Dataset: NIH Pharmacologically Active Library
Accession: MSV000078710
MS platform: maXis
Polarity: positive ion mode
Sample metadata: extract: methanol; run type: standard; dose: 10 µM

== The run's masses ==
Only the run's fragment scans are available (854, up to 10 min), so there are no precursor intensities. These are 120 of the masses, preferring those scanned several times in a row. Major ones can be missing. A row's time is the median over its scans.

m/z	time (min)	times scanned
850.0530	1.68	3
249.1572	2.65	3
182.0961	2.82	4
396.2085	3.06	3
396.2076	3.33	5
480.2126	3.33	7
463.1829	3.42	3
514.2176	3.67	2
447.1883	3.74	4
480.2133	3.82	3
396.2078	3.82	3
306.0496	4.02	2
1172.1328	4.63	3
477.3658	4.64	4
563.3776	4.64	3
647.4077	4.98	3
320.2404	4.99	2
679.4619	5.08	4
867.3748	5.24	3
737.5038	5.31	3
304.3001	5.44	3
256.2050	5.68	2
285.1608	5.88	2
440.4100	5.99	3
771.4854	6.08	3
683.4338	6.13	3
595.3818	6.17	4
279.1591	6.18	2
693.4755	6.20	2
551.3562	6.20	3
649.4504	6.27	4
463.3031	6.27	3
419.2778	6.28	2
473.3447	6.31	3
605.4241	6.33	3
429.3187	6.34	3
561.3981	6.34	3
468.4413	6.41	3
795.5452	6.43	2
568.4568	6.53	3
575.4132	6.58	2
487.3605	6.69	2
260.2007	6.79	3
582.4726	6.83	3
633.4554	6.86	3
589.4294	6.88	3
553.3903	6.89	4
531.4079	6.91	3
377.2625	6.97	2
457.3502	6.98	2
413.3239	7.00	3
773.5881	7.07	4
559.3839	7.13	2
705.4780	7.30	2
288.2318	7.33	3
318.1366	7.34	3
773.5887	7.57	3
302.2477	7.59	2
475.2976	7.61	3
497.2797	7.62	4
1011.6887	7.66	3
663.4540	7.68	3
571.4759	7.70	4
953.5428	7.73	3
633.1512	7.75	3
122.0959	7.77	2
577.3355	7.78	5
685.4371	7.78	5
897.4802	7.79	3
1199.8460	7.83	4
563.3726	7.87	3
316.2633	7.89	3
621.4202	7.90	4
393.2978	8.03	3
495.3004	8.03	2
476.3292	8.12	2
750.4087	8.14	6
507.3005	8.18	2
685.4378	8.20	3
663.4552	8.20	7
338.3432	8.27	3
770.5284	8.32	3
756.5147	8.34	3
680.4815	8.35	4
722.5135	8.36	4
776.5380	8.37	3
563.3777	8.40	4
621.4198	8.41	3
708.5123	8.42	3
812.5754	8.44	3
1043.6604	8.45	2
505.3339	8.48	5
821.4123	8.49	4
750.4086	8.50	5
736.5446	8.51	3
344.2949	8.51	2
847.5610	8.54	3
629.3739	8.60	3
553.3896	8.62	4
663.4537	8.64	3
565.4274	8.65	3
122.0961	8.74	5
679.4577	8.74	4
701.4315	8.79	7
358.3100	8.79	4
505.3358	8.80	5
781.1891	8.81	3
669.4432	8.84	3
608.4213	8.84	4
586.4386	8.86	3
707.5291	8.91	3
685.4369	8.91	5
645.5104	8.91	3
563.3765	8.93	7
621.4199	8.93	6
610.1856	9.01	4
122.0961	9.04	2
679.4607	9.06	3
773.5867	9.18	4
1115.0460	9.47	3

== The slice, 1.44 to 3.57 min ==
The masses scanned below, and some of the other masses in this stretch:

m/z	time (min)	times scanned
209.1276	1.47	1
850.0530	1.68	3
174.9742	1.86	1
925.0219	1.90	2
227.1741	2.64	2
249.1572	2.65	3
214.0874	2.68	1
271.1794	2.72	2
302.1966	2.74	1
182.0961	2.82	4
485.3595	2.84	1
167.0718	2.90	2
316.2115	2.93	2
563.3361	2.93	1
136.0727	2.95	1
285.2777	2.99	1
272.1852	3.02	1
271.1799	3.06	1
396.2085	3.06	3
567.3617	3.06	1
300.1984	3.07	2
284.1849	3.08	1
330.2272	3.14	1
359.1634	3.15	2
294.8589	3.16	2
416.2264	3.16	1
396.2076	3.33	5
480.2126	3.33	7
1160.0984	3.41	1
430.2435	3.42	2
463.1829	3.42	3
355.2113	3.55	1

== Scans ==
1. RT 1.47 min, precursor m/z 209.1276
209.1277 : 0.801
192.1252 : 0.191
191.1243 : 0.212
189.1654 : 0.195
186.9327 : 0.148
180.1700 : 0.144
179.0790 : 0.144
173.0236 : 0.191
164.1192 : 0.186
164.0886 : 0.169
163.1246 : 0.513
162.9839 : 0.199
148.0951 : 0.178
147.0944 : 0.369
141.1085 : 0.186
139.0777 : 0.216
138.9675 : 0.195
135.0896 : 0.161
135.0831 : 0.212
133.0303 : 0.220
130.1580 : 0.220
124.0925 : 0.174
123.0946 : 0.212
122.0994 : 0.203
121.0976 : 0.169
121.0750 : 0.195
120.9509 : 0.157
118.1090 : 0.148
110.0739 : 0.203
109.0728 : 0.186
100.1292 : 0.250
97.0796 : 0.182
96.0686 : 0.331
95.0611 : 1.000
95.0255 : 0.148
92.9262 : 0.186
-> Tentative composition C11H17N2O2+. Much of the strong signal is not assigned to this ion.

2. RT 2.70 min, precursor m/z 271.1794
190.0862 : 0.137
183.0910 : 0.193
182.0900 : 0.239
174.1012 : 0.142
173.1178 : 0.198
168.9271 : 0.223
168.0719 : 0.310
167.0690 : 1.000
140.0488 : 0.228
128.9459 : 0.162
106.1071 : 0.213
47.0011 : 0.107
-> Ion formula C17H23N2O+; adduct and structure open. Much of the strong signal is not assigned to this ion.

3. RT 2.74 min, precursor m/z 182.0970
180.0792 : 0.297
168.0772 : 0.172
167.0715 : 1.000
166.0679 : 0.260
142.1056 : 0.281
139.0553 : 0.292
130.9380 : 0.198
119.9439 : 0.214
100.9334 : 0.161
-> Tentative composition C13H12N+. A better scan would help confirm this.

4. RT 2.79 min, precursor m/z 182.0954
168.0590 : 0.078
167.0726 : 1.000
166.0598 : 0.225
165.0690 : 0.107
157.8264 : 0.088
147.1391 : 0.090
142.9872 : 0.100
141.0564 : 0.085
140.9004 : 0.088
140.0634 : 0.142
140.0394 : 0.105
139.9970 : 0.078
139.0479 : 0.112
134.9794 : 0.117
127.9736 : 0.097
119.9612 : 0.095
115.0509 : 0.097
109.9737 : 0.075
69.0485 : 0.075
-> Tentative composition C13H12N+. Estimated probability 0.79.
Peak formulas, by exact mass:
  165.0690 C13H9+

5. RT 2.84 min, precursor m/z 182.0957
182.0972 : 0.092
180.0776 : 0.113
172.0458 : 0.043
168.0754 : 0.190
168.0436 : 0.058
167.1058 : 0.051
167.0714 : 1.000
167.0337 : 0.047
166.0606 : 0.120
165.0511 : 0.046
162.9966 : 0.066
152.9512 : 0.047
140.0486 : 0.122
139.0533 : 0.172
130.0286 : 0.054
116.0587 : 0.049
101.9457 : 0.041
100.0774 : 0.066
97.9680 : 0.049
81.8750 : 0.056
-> Tentative composition C13H12N+. A better scan would help confirm this. Estimated probability 0.76.
Peak formulas, by exact mass:
  182.0972 C13H12N+ precursor
  140.0486 C10H6N+
  139.0533 C11H7+
Chance of each structure for C13H11N [M+H]+:
  3-Methylcarbazole, Cc1ccc2[nH]c3ccccc3c2c1: 21%
  2-Methyl-9H-carbazole, Cc1ccc2c(c1)[nH]c1ccccc12: 3%
  not listed: 76%

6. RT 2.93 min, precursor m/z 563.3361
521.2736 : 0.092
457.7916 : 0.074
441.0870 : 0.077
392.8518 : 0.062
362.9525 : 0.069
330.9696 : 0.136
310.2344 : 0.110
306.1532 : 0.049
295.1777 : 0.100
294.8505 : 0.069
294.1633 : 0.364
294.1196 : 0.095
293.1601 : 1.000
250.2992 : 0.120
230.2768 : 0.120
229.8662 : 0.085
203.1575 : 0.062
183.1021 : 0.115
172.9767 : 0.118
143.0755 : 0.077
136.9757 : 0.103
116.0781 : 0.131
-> Likely Doxylamine, CN(C)CCOC(C)(c1ccccc1)c1ccccn1 or a close isomer (C17H22N2O, [2M+Na]+). Another ion of the same compound would help confirm this. Estimated probability 0.77.
Peak formulas, by exact mass:
  306.1532 C17H21N3NaO+
  293.1601 C17H22N2NaO+

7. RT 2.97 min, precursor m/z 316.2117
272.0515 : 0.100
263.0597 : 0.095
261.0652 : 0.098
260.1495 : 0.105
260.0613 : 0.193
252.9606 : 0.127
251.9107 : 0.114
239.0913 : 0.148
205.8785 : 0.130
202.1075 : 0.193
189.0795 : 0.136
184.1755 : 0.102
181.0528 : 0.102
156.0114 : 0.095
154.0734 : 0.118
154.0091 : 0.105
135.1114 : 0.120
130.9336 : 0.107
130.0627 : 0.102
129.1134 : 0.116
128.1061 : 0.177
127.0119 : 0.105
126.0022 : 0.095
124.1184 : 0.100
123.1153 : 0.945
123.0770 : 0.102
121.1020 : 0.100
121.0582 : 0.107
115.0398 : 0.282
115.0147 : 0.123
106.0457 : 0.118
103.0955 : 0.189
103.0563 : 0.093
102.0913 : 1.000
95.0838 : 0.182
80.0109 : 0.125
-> Tentative composition C16H30NO5+. A better scan would help confirm this. Estimated probability 0.78.
Peak formulas, by exact mass:
  260.1495 C12H22NO5+
  202.1075 C9H16NO4+
  128.1061 C7H14NO+
  123.1153 C9H15+
  121.1020 C9H13+
  115.0398 C5H7O3+
  102.0913 C5H12NO+
  95.0838 C7H11+
Chance of each structure:
  COC(=O)CCC(=O)OCCN1C(C)(C)CC(O)CC1(C)C as [M+H]+: 10%
  CCC=CC[N+](C)(CCOC)CCOC(=O)CCC(=O)OC as [M]+: 5%
  COC(=O)CCC(=O)OCCN1C(C)(C)CCC(O)C1(C)C as [M+H]+: 3%
  not listed: 82%

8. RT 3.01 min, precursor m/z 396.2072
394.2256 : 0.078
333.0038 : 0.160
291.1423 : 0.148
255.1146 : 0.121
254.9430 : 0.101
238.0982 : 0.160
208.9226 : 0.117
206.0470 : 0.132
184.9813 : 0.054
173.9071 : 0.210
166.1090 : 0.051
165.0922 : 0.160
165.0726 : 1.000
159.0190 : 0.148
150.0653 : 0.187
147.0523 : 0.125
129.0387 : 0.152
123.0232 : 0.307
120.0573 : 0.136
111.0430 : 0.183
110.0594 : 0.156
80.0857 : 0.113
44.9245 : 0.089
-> Ion formula C23H27FN3O2+; adduct and structure open.

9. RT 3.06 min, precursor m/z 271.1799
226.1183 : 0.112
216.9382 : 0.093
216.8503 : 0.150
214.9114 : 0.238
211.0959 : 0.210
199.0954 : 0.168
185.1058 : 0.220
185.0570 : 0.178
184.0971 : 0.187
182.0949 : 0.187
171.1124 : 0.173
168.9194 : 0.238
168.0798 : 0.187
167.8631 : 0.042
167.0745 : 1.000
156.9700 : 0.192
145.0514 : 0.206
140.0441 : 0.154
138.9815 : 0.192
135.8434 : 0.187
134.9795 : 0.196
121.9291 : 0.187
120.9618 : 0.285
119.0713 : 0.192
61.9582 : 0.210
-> Tentative composition C17H23N2O+. Much of the strong signal is not assigned to this ion.

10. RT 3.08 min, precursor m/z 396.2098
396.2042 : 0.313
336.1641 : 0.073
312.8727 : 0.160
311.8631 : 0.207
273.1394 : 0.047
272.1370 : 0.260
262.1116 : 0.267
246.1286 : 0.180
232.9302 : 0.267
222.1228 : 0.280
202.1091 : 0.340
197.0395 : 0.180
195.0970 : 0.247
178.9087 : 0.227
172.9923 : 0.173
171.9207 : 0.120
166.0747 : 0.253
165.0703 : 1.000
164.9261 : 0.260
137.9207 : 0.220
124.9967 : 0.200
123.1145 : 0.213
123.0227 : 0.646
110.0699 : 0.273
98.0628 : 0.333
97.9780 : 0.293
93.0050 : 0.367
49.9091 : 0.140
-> [M+H]+ of C23H26FN3O2, probably Spiperone, O=C(CCCN1CCC2(CC1)C(=O)NCN2c1ccccc1)c1ccc(F)cc1.

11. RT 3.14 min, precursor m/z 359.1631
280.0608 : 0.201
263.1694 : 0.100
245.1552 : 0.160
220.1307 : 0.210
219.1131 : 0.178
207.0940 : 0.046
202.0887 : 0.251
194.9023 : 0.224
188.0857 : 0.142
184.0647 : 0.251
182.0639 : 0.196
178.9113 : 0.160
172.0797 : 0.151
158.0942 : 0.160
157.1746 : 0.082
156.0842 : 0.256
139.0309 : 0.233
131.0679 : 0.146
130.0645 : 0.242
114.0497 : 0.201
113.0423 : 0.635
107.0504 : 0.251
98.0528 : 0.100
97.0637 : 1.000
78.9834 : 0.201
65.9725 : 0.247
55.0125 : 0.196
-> [M+H]+ of C16H26N2O5S, probably Cilastatin, CC1(C)CC1C(=O)NC(=CCCCCSCC(N)C(=O)O)C(=O)O. Estimated probability 0.75.
Peak formulas, by exact mass:
  263.1694 C13H27O3S+
  245.1552 C13H25O2S+
  220.1307 C13H18NO2+
  207.0940 C11H15N2S+
  202.0887 C9H16NO2S+
  184.0647 C5H14NO4S+
  182.0639 C9H12NOS+
  172.0797 C8H14NOS+
  158.0942 C11H12N+
  156.0842 C8H14NS+
  139.0309 C6H7N2S+
  130.0645 C9H8N+
  113.0423 C6H9S+
  97.0637 C6H9O+
  78.9834 CH3O2S+
Chance of each structure for C16H26N2O5S [M+H]+:
  Cilastatin, CC1(C)CC1C(=O)NC(=CCCCCSCC(N)C(=O)O)C(=O)O: 75%
  C=C(C)C(C)C(=O)NC(=CCCCCSCC(N)C(=O)O)C(=O)O: 5%
  not listed: 20%

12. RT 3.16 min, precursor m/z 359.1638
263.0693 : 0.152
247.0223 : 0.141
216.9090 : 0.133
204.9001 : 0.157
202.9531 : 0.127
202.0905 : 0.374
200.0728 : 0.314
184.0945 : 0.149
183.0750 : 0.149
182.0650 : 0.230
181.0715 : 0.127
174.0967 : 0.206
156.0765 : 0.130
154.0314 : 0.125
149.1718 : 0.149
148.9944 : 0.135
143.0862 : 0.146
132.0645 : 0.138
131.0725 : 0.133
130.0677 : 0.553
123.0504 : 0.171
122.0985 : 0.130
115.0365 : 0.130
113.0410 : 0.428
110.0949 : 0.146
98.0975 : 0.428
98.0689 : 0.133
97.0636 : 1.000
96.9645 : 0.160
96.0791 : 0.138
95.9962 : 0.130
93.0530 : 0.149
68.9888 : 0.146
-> Cilastatin, CC1(C)CC1C(=O)NC(=CCCCCSCC(N)C(=O)O)C(=O)O or a close isomer (C16H26N2O5S, [M+H]+). Estimated probability 0.95.
Peak formulas, by exact mass:
  263.0693 C9H15N2O5S+
  202.0905 C9H16NO2S+
  200.0728 C9H14NO2S+
  184.0945 C9H14NO3+
  183.0750 C8H11N2O3+
  182.0650 C9H12NOS+
  154.0314 C7H8NOS+
  143.0862 C11H11+
  132.0645 C5H10NO3+
  130.0677 C6H12NS+
  113.0410 C6H9S+
  110.0949 C7H12N+
  98.0975 C6H12N+
  97.0636 C6H9O+
  96.0791 C6H10N+
  93.0530 C3H9O3+

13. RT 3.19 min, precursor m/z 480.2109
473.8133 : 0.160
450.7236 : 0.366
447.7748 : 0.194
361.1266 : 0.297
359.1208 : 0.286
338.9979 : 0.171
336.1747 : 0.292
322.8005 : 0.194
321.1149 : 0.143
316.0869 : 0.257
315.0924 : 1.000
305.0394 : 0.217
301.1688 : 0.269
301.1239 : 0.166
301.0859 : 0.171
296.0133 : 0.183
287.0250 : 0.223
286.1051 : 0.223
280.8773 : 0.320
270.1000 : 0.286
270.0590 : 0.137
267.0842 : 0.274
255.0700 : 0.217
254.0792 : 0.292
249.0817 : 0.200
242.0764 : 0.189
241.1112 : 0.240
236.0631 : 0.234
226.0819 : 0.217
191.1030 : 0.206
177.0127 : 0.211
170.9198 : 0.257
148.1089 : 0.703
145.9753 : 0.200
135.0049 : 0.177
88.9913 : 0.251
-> Tentative composition C26H30N3O6+. Estimated probability 0.90.
Peak formulas, by exact mass:
  359.1208 C18H19N2O6+
  336.1747 C25H22N+
  301.1688 C21H21N2+
  301.1239 C21H17O2+
  301.0859 C20H13O3+
  270.1000 C18H12N3+
  267.0842 C13H15O6+
  242.0764 C9H12N3O5+
  236.0631 C10H10N3O4+
  226.0819 C9H12N3O4+
  191.1030 C7H15N2O4+
  177.0127 C4H5N2O6+
  135.0049 C2H3N2O5+

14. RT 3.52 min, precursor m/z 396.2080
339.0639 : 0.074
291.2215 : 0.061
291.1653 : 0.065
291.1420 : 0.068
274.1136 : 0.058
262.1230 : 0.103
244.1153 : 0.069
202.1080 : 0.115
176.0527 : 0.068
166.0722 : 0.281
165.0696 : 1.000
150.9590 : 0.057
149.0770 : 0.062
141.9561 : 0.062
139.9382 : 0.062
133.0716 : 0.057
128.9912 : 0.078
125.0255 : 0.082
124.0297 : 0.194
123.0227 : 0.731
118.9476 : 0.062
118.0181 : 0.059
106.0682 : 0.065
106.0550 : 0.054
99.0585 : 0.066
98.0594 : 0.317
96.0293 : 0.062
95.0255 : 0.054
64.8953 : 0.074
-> Best structure, with high confidence: Spiperone, O=C(CCCN1CCC2(CC1)C(=O)NCN2c1ccccc1)c1ccc(F)cc1 (C23H26FN3O2, [M+H]+). Estimated probability 1.00.
Peak formulas, by exact mass:
  244.1153 C15H15FNO+
  149.0770 C10H10F+
  124.0297 C5H3FN3+
  99.0585 C6H8F+
  98.0594 C5H8NO+
Chance of each structure for C23H26FN3O2 [M+H]+:
  Spiperone, O=C(CCCN1CCC2(CC1)C(=O)NCN2c1ccccc1)c1ccc(F)cc1: 100%
  not listed: 0%

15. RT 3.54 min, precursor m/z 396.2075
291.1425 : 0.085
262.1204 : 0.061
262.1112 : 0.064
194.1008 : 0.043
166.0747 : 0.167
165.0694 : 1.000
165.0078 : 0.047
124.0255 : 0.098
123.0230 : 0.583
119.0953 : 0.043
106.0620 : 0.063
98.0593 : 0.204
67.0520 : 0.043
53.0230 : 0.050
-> Best structure, with high confidence: Spiperone, O=C(CCCN1CCC2(CC1)C(=O)NCN2c1ccccc1)c1ccc(F)cc1 (C23H26FN3O2, [M+H]+). Estimated probability 0.96.
Peak formulas, by exact mass:
  98.0593 C5H8NO+
Chance of each structure for C23H26FN3O2 [M+H]+:
  Spiperone, O=C(CCCN1CCC2(CC1)C(=O)NCN2c1ccccc1)c1ccc(F)cc1: 96%
  not listed: 4%

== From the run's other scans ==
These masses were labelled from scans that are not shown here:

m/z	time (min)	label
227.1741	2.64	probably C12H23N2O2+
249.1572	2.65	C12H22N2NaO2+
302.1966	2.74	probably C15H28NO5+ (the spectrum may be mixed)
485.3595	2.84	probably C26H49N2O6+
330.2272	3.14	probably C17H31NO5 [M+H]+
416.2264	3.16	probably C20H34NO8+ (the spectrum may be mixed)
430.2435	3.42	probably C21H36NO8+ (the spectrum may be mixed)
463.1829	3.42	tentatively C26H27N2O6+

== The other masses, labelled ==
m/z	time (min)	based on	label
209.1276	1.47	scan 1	tentatively C11H17N2O2+ (the spectrum may be mixed)
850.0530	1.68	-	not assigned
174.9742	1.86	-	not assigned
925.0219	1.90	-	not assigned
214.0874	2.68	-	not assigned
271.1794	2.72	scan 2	probably C17H23N2O+ (the spectrum may be mixed)
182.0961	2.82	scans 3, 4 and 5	tentatively C13H12N+
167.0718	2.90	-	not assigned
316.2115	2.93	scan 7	tentatively C16H30NO5+
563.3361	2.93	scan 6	likely Doxylamine or an isomer, C17H22N2O [2M+Na]+
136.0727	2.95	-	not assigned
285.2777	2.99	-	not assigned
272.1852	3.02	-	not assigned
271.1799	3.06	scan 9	tentatively C17H23N2O+ (the spectrum may be mixed)
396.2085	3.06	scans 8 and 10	likely Spiperone, C23H26FN3O2 [M+H]+
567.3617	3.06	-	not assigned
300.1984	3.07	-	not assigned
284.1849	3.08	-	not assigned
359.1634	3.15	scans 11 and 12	likely Cilastatin, C16H26N2O5S [M+H]+
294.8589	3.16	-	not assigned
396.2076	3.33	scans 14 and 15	Spiperone, C23H26FN3O2 [M+H]+
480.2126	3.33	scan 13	tentatively C26H30N3O6+
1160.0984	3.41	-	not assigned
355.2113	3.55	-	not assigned